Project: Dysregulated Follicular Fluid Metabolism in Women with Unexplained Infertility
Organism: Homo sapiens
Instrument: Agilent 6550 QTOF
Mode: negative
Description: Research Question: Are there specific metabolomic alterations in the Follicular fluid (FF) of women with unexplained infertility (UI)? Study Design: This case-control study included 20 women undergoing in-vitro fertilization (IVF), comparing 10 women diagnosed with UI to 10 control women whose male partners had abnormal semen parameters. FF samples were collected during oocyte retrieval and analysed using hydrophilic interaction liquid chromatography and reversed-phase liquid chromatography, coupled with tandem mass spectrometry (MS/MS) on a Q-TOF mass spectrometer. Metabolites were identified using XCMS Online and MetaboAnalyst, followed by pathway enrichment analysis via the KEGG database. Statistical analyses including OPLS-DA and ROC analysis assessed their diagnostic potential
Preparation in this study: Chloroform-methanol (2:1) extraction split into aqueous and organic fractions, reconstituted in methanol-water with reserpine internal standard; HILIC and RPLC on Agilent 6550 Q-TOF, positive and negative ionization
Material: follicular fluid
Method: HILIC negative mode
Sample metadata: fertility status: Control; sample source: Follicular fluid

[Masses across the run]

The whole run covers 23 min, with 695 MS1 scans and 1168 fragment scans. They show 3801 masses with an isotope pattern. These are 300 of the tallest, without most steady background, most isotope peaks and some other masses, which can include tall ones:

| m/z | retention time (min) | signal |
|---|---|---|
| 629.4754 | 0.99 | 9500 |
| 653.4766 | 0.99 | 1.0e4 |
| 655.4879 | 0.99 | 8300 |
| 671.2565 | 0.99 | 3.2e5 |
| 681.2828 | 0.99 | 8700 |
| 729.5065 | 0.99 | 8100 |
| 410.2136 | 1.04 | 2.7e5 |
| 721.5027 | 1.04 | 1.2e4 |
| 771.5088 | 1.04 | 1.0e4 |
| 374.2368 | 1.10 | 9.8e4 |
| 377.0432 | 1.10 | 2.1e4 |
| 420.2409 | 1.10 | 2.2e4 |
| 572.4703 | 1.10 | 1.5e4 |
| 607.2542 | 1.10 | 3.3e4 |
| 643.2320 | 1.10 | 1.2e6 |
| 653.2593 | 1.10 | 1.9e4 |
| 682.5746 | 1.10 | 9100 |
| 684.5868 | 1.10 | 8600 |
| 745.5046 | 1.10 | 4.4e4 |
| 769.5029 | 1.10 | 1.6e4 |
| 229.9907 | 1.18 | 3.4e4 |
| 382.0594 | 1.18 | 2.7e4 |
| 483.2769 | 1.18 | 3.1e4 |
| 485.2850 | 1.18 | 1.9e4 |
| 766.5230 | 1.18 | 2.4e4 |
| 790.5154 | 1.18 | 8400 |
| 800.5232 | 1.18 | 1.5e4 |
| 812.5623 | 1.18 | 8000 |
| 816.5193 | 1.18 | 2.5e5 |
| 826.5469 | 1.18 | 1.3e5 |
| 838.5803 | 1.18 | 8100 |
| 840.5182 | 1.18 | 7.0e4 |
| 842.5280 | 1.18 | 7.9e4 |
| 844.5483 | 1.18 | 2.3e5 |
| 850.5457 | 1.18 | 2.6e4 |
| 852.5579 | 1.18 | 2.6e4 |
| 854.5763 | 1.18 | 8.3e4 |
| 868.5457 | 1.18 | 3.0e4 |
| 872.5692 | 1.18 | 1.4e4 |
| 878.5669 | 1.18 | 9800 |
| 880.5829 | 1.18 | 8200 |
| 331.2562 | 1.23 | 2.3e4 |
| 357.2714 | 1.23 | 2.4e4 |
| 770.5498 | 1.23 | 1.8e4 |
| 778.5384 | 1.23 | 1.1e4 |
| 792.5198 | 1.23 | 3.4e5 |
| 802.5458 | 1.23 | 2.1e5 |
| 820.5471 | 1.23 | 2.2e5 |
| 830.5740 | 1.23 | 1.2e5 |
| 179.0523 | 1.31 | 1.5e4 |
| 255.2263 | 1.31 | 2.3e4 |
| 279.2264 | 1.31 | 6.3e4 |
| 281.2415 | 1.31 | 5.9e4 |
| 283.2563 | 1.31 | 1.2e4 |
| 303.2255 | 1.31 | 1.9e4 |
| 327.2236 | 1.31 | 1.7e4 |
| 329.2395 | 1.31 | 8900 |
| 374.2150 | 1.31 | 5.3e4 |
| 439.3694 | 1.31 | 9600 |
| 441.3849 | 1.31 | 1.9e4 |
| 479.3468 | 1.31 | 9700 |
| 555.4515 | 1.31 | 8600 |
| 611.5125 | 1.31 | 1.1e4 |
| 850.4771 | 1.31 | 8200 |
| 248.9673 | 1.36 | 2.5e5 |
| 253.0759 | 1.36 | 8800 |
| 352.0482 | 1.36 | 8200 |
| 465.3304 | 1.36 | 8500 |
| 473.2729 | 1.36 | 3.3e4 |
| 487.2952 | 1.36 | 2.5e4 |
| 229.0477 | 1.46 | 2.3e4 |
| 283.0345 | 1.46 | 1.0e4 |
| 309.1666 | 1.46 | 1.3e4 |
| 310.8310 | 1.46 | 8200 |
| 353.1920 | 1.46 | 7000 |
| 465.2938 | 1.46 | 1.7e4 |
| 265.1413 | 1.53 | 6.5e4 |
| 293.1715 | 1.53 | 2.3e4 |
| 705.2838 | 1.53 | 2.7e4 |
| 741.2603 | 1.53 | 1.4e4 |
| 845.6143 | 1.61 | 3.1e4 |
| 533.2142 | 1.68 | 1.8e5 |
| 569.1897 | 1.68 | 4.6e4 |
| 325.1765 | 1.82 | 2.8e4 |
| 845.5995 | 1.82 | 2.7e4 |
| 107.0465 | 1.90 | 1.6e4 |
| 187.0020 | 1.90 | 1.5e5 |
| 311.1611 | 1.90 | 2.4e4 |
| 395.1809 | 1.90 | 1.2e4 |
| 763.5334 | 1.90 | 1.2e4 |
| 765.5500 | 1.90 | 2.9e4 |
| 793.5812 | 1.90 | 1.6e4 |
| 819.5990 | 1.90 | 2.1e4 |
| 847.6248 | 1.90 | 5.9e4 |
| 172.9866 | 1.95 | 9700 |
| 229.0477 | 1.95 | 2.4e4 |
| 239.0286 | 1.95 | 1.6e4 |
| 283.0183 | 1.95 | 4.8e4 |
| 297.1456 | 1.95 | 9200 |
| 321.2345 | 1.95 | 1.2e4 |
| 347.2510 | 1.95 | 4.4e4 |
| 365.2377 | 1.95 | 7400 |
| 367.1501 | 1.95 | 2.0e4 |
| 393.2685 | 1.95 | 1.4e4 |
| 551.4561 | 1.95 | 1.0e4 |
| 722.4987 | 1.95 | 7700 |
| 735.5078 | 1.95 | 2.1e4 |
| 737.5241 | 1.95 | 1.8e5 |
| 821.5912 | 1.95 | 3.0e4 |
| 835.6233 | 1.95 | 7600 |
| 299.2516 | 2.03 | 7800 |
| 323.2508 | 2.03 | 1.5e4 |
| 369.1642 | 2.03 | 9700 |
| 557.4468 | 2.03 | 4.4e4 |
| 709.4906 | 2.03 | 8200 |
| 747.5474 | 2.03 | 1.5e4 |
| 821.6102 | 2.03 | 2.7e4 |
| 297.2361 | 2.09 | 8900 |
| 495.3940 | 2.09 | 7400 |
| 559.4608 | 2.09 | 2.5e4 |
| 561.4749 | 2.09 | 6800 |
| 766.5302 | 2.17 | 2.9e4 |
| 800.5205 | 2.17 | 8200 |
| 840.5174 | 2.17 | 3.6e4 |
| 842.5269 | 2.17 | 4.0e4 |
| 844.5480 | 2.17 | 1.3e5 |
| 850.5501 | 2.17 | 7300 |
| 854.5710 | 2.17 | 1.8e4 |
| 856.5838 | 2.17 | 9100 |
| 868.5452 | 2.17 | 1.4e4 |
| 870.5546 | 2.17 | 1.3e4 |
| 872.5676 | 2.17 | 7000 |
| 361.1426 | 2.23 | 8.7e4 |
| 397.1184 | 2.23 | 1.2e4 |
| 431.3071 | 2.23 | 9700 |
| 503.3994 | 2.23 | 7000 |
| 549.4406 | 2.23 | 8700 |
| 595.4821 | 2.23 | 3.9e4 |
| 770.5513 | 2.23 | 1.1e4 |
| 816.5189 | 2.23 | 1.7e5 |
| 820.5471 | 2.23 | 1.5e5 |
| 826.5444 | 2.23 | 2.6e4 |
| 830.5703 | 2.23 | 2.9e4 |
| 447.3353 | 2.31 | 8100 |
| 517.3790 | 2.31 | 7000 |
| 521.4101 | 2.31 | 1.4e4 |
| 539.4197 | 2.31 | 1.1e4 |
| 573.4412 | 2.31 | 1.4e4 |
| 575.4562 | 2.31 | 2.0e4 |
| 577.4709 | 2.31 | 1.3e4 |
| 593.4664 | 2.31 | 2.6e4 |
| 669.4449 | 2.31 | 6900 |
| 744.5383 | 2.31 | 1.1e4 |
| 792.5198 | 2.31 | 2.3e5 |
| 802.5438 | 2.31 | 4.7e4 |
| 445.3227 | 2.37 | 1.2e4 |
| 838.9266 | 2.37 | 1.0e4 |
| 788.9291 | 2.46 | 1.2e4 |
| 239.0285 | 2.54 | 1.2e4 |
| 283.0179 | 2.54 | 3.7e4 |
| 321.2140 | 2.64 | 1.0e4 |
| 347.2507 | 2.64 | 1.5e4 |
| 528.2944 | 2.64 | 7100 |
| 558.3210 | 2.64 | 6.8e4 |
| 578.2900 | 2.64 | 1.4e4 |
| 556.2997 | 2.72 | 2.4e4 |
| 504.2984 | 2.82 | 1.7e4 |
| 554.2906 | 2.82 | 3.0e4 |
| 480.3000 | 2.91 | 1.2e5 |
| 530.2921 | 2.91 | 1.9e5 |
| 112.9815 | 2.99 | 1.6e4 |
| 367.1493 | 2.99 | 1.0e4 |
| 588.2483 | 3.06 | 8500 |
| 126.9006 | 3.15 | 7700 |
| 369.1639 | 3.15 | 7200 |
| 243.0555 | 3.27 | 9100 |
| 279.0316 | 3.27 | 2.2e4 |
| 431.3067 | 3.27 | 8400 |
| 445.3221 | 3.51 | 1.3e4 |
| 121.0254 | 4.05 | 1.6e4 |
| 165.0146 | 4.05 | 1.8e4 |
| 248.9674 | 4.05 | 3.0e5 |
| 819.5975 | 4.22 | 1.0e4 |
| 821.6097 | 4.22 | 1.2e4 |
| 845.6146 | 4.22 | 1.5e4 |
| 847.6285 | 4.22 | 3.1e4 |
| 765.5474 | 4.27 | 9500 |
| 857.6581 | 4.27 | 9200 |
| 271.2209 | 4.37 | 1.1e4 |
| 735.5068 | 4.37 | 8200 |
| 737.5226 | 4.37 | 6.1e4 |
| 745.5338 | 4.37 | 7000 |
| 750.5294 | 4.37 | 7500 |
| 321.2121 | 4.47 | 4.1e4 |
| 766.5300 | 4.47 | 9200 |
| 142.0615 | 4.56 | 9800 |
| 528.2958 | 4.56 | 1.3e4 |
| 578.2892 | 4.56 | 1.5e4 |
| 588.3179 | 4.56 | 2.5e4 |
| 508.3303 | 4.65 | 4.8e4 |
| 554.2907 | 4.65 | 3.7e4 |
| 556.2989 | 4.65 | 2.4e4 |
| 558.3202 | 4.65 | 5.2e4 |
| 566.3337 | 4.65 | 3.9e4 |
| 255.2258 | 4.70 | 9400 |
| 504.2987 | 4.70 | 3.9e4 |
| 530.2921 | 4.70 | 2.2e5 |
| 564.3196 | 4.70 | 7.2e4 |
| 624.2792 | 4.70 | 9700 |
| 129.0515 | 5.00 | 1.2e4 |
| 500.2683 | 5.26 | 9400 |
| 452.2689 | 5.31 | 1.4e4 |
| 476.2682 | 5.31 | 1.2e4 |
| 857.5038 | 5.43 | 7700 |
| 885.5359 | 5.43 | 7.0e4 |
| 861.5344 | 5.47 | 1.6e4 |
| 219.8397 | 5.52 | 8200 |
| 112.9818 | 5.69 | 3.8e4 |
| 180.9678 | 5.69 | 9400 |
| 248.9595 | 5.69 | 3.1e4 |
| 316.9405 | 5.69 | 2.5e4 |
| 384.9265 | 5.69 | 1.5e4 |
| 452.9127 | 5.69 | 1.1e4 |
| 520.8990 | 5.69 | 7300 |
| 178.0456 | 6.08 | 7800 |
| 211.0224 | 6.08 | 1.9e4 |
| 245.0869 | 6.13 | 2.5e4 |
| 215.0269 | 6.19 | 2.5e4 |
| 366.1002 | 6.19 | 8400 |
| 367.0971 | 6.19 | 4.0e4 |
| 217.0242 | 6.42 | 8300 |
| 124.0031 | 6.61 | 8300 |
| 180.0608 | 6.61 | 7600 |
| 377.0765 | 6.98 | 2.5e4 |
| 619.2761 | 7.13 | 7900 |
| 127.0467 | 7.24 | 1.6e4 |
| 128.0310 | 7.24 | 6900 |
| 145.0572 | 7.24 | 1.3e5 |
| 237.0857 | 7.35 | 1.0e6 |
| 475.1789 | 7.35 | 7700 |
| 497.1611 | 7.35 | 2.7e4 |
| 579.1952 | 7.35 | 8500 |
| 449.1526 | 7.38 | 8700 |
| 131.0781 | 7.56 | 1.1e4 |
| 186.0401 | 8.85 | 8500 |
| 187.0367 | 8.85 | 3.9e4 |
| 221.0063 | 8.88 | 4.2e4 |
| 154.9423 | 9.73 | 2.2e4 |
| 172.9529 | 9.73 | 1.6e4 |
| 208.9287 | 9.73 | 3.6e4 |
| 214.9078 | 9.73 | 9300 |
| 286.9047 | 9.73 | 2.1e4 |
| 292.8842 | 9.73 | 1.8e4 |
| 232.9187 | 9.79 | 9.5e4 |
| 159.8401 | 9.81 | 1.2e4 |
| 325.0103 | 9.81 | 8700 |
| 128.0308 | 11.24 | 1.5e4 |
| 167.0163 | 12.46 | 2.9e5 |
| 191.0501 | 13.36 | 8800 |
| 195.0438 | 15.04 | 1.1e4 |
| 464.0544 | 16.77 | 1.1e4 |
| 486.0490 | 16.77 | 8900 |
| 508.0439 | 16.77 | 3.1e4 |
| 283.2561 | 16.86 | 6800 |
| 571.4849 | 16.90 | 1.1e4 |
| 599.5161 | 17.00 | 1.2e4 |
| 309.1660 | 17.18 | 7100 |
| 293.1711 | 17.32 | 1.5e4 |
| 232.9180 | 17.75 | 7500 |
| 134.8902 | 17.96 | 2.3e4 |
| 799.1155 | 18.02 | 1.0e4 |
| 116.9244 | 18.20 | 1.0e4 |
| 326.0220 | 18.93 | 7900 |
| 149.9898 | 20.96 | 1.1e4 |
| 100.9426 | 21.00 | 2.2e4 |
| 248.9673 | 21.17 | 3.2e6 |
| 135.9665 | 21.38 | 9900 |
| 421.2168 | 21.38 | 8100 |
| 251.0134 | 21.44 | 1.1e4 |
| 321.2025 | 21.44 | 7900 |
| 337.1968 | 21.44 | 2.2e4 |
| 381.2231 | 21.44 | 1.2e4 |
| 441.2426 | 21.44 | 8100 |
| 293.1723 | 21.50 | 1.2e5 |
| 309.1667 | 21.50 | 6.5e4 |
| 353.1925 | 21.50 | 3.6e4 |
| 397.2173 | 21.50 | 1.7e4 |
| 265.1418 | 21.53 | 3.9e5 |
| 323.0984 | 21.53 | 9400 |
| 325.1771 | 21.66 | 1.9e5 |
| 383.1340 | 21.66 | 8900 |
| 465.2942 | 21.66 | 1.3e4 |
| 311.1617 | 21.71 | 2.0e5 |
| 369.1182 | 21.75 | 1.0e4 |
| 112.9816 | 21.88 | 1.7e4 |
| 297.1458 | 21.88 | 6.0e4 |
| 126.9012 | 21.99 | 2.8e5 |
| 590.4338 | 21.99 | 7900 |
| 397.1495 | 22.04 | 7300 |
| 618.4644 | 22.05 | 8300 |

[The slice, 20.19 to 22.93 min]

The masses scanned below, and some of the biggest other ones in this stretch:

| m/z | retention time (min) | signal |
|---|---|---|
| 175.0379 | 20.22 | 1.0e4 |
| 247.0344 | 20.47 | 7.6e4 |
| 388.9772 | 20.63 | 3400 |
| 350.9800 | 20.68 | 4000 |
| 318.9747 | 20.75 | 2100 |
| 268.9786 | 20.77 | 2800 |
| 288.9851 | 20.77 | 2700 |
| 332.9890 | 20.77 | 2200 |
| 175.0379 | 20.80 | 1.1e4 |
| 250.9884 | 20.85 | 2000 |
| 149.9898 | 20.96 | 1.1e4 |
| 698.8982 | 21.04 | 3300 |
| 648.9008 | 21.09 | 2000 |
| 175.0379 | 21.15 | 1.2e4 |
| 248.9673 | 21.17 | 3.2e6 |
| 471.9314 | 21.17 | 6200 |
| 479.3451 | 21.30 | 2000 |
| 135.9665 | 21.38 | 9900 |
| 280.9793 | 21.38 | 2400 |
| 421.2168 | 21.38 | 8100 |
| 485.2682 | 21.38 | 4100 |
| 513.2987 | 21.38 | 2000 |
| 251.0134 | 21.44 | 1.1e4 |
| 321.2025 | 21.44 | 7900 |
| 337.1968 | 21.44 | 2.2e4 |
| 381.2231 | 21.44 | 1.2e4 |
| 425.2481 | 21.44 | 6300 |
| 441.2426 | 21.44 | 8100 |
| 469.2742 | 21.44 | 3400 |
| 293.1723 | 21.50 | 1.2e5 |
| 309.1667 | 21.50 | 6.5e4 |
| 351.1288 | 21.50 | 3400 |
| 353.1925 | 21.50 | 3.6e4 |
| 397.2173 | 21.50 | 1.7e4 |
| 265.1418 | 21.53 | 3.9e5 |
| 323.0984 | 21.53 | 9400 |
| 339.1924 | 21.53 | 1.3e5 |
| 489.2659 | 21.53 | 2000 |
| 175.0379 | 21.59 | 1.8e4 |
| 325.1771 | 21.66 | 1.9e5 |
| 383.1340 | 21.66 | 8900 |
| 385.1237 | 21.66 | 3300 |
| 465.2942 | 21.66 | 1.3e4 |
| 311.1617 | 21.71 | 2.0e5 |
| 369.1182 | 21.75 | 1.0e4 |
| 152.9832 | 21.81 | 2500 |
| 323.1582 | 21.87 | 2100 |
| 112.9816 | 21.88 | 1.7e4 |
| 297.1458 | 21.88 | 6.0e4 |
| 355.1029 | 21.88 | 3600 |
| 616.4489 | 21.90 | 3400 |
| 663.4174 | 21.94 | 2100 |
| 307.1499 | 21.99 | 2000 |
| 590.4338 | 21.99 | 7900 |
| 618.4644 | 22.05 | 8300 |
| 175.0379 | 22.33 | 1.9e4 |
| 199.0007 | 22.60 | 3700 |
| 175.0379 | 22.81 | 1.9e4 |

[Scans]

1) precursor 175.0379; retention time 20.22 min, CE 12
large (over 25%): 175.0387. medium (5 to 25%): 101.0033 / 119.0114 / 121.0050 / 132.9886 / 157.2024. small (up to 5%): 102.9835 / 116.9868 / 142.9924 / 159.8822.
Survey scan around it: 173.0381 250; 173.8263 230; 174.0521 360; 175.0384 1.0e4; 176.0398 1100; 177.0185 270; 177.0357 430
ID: Ion formula probably C10H7O3-. A better scan would help confirm this.

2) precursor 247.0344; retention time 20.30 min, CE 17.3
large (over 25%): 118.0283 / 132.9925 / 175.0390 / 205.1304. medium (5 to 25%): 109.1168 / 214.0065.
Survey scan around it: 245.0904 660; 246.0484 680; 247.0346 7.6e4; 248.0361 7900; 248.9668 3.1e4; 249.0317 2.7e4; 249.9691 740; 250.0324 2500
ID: Ion formula probably C11H7N2O5-. Estimated probability 0.68.
Peaks: 175.0390: C10H7O3-; 118.0283: C7H4NO-

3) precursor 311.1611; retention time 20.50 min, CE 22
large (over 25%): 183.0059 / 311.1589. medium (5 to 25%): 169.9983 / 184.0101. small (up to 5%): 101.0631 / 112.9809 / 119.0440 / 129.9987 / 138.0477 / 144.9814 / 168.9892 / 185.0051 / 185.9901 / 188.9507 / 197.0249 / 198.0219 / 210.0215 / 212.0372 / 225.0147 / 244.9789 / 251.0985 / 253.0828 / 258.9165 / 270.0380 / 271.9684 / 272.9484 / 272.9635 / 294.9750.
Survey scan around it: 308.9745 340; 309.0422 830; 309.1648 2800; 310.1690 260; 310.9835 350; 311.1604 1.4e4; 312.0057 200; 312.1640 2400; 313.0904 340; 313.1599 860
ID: Formula candidates: C13H28O6P- 0.26. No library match.

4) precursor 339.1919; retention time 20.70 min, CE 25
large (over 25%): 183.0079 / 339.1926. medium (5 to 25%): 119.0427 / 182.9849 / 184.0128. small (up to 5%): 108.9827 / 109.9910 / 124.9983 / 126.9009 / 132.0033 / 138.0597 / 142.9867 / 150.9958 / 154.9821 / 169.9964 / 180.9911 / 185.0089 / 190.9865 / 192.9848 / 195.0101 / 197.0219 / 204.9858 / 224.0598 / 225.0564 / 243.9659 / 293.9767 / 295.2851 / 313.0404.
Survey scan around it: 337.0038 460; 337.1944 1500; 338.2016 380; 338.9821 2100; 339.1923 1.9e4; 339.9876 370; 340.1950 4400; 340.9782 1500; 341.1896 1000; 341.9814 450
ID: Ion formula probably C22H27O3-. A better scan would help confirm this. Estimated probability 0.73.

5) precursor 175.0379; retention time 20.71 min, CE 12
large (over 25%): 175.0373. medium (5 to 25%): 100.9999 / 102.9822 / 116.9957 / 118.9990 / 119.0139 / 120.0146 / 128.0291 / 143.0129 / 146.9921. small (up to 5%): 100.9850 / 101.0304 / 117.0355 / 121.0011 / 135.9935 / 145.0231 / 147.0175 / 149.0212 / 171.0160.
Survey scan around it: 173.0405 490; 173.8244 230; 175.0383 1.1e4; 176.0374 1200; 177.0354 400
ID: Composition C10H7O3-; not identified further. A better scan would help confirm this.

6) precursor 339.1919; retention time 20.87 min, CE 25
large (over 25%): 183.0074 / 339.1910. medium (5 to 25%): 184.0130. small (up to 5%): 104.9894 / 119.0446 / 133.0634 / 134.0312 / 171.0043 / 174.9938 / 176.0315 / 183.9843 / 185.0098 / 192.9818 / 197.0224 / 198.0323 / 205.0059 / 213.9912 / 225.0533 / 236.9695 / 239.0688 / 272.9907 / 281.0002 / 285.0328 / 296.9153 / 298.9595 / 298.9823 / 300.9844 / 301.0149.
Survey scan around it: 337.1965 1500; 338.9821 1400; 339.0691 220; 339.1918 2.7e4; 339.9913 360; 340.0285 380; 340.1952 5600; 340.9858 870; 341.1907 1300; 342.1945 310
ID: Formula candidates: C15H32O6P- 0.36. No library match.

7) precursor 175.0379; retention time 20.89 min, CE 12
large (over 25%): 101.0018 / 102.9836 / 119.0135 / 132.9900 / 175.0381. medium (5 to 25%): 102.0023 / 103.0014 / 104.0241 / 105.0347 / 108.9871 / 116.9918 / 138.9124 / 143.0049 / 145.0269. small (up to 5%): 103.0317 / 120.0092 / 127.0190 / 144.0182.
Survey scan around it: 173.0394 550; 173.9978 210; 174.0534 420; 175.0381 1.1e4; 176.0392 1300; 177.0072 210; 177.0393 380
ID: Precursor loses CH2O to 145.0269, C3H6 to 132.9900. Formula: undetermined. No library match.

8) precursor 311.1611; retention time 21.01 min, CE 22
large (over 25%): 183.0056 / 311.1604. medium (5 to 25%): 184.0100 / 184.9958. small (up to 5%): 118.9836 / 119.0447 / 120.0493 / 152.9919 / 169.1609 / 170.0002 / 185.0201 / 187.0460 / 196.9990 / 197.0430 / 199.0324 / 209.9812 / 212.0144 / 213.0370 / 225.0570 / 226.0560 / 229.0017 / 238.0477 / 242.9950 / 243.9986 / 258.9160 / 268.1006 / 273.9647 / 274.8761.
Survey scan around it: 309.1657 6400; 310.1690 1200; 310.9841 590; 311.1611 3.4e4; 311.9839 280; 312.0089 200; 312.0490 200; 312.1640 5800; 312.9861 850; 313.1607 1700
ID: Formula candidates: C13H28O6P- 0.16. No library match.

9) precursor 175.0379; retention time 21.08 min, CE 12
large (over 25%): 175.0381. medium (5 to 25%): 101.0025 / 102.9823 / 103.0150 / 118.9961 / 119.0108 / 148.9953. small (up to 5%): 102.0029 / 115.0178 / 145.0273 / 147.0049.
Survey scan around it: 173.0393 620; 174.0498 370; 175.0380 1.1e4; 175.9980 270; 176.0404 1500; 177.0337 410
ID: Composition C10H7O3-; not identified further. A better scan would help confirm this.

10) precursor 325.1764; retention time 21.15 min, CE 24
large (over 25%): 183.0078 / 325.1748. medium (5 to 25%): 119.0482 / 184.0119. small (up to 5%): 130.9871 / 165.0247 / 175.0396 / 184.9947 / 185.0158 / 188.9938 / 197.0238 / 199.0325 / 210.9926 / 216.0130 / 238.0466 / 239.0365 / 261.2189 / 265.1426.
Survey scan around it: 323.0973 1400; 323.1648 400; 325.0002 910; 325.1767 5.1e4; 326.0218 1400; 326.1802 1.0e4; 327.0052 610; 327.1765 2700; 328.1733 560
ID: Likely iron adduct ion: FeC12H33N2O4-. Estimated probability 0.54.

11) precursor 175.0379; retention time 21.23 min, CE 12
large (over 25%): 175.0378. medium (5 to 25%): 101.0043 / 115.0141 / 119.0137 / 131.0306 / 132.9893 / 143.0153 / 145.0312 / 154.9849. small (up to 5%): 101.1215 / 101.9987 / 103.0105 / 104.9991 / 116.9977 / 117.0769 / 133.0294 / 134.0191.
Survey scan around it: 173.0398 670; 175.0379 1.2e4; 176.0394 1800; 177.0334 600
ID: Composition C10H7O3-; not identified further. A better scan would help confirm this.

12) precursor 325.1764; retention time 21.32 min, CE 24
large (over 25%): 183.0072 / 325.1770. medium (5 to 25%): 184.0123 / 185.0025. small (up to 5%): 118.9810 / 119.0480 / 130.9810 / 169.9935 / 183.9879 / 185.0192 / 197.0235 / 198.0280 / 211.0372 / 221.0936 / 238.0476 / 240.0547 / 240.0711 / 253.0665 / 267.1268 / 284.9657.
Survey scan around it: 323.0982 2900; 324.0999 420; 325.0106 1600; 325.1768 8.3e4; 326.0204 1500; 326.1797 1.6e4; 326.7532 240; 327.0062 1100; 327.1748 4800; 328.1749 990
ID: Likely iron adduct ion: FeC12H33N2O4-. Estimated probability 0.54.

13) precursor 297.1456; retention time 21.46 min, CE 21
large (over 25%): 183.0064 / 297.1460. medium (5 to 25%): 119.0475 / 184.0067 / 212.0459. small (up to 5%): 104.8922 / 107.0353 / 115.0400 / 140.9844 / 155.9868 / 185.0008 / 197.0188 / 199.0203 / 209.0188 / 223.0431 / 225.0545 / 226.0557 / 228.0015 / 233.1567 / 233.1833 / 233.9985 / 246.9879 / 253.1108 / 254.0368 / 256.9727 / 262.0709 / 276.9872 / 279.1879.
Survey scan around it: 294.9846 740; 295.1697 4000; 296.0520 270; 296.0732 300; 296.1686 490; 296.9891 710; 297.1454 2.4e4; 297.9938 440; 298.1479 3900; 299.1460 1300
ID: Ion formula probably C19H21O3-. A better scan would help confirm this. Estimated probability 0.89.
Peaks: 297.1460: C19H21O3- (precursor); 225.0545: C14H9O3-

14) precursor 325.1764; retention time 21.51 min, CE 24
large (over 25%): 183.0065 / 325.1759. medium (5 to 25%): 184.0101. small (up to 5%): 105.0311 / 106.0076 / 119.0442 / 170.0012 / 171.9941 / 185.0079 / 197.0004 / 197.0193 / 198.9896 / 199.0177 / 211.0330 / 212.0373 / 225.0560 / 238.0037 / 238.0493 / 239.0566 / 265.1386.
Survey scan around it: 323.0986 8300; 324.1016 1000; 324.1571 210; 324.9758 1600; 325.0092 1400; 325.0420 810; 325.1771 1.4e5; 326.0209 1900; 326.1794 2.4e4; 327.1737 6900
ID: Likely iron adduct ion: FeC12H33N2O4-. Estimated probability 0.54.

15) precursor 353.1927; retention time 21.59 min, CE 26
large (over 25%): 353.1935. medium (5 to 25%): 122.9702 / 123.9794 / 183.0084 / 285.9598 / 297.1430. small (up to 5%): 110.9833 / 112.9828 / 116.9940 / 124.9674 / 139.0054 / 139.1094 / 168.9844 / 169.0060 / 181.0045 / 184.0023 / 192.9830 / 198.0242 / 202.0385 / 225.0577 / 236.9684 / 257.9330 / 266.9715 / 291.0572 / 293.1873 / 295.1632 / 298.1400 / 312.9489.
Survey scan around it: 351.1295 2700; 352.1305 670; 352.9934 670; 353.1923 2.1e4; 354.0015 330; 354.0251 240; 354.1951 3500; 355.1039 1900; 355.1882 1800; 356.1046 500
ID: Ion formula probably C19H29O6-. Another ion of the same compound would help confirm this.

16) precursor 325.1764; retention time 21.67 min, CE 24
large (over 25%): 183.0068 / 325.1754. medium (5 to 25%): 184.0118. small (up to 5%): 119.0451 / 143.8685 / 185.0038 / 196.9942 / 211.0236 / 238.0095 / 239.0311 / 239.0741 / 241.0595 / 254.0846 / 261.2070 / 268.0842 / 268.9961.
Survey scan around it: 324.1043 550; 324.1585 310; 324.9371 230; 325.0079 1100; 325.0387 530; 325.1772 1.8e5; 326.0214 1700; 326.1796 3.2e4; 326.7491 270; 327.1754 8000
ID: Likely iron adduct ion: FeC12H33N2O4-. Estimated probability 0.54.

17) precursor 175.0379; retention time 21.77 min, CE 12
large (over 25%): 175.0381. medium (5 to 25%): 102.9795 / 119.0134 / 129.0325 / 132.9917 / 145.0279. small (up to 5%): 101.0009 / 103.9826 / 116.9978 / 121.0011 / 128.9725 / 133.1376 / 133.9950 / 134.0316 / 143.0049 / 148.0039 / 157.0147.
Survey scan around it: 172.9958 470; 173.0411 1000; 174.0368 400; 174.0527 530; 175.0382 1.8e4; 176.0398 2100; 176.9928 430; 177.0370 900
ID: Precursor loses CH2O to 145.0279, C3H6 to 132.9917, CH2O2 to 129.0325. Formula: undetermined. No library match.

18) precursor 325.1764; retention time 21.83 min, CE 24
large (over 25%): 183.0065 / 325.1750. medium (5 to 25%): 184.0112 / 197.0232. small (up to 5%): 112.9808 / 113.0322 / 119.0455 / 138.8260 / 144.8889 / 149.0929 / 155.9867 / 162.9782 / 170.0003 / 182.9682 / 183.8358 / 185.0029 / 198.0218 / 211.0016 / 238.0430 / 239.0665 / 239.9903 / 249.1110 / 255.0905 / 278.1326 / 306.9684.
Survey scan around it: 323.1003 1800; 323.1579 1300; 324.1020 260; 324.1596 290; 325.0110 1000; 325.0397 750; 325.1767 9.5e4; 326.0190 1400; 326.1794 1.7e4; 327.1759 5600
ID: Likely iron adduct ion: FeC12H33N2O4-. Estimated probability 0.54.

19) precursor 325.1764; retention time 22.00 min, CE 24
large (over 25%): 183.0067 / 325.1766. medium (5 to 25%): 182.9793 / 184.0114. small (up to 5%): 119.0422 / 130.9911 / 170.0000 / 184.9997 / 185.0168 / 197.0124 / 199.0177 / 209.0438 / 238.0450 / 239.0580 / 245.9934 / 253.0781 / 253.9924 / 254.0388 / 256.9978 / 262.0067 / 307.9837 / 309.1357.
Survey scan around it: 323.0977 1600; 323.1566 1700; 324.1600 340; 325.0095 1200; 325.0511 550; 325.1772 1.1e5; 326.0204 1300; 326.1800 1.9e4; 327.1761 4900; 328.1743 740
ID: Likely iron adduct ion: FeC12H33N2O4-. Estimated probability 0.54.

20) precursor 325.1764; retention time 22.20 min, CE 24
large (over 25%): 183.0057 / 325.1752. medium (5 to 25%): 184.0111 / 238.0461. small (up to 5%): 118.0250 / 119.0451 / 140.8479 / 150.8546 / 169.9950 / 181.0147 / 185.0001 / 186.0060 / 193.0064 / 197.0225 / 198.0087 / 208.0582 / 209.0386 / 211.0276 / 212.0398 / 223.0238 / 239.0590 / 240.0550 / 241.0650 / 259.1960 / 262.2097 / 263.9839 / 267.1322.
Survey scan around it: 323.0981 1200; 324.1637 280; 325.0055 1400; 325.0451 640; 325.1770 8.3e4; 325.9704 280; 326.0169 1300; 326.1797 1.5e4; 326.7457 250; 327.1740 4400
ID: Likely iron adduct ion: FeC12H33N2O4-. Estimated probability 0.54.

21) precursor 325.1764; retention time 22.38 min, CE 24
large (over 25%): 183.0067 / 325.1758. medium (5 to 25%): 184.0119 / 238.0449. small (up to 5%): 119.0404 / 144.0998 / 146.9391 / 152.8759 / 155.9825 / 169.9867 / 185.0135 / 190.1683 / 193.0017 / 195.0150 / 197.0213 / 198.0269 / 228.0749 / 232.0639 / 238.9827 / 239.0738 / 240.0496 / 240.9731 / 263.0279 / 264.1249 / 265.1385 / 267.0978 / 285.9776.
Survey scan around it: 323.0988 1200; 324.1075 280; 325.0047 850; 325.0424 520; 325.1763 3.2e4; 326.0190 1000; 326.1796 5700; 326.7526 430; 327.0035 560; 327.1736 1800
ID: Likely iron adduct ion: FeC12H33N2O4-. Estimated probability 0.54.

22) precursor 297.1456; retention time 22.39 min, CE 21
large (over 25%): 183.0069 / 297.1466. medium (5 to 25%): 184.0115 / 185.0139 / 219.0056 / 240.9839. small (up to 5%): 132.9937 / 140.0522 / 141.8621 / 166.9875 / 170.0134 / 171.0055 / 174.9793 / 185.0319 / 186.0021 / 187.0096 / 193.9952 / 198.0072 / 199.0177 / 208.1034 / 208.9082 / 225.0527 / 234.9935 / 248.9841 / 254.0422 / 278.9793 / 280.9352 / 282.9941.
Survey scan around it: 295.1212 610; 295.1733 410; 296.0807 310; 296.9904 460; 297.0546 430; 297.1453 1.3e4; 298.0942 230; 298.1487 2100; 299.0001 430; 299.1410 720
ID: Ion formula probably C19H21O3-. A better scan would help confirm this. Estimated probability 0.83.
Peaks: 297.1466: C19H21O3- (precursor); 225.0527: C14H9O3-

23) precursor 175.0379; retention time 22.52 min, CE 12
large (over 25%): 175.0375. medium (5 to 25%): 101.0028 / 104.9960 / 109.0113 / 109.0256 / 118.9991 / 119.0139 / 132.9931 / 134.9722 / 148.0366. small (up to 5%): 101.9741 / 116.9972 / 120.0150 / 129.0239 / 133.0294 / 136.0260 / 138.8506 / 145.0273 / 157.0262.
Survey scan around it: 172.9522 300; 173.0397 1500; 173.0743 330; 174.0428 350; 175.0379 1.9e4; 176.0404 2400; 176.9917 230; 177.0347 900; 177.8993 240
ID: Ion formula probably C10H7O3-. A better scan would help confirm this.

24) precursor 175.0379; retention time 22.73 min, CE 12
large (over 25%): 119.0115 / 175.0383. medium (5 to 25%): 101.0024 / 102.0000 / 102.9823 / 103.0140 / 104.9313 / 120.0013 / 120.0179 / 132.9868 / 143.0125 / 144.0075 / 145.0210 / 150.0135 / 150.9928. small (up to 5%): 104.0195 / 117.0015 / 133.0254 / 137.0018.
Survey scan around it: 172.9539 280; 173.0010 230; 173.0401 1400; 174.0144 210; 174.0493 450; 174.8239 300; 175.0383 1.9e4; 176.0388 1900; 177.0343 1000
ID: Ion formula probably C10H7O3-. A better scan would help confirm this.

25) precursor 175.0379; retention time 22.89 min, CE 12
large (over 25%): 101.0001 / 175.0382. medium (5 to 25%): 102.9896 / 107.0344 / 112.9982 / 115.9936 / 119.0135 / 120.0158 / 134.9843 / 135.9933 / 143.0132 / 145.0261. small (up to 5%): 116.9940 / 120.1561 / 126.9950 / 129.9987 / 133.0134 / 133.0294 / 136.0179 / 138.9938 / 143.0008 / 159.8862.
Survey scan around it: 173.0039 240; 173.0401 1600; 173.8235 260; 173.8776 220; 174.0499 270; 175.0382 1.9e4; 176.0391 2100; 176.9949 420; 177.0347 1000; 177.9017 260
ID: Ion formula probably C10H7O3-. A better scan would help confirm this.

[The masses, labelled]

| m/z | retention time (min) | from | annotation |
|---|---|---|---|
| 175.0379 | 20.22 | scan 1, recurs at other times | tentatively C10H7O3- (perhaps background, or a peak's tail) |
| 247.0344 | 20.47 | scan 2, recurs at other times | tentatively C11H7N2O5- (perhaps background, or a peak's tail) |
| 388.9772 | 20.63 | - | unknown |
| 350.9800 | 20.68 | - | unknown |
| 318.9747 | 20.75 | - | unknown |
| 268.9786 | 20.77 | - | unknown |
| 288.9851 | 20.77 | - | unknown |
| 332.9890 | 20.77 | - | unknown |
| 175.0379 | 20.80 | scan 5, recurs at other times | probably C10H7O3- (perhaps background, or a peak's tail) |
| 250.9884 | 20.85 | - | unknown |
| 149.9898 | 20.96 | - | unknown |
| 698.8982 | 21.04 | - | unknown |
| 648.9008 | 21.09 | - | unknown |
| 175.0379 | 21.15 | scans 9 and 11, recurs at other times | probably C10H7O3- (perhaps background, or a peak's tail) |
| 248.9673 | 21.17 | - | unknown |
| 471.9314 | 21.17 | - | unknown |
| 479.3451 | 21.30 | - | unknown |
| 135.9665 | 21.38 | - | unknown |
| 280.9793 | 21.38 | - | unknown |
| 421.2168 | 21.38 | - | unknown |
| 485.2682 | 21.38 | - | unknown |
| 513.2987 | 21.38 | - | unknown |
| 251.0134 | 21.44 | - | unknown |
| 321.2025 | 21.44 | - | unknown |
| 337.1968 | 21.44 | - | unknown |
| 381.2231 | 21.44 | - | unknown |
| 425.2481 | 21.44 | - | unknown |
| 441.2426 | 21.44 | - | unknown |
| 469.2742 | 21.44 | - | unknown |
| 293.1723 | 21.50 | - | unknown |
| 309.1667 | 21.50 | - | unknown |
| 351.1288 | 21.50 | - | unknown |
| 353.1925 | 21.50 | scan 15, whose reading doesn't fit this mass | unknown |
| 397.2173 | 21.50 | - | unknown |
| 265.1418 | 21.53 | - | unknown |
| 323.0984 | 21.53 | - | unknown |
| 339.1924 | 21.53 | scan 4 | tentatively C22H27O3- |
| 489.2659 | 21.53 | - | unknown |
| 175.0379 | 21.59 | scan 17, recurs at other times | unknown (perhaps background, or a peak's tail) |
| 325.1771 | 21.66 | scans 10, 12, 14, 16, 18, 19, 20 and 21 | probably an iron adduct ion |
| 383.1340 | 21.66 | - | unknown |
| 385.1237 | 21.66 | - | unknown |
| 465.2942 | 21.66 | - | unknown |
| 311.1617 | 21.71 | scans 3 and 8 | unknown |
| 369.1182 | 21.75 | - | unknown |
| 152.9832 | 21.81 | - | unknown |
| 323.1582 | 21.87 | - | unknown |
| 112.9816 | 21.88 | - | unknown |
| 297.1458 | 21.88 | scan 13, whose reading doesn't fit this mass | unknown |
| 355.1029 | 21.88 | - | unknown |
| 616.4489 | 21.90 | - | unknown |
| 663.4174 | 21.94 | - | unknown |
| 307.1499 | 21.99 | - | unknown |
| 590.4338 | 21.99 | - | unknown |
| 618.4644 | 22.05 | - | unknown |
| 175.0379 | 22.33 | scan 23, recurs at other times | tentatively C10H7O3- (perhaps background, or a peak's tail) |
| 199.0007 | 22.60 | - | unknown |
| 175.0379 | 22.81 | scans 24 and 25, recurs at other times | tentatively C10H7O3- (perhaps background, or a peak's tail) |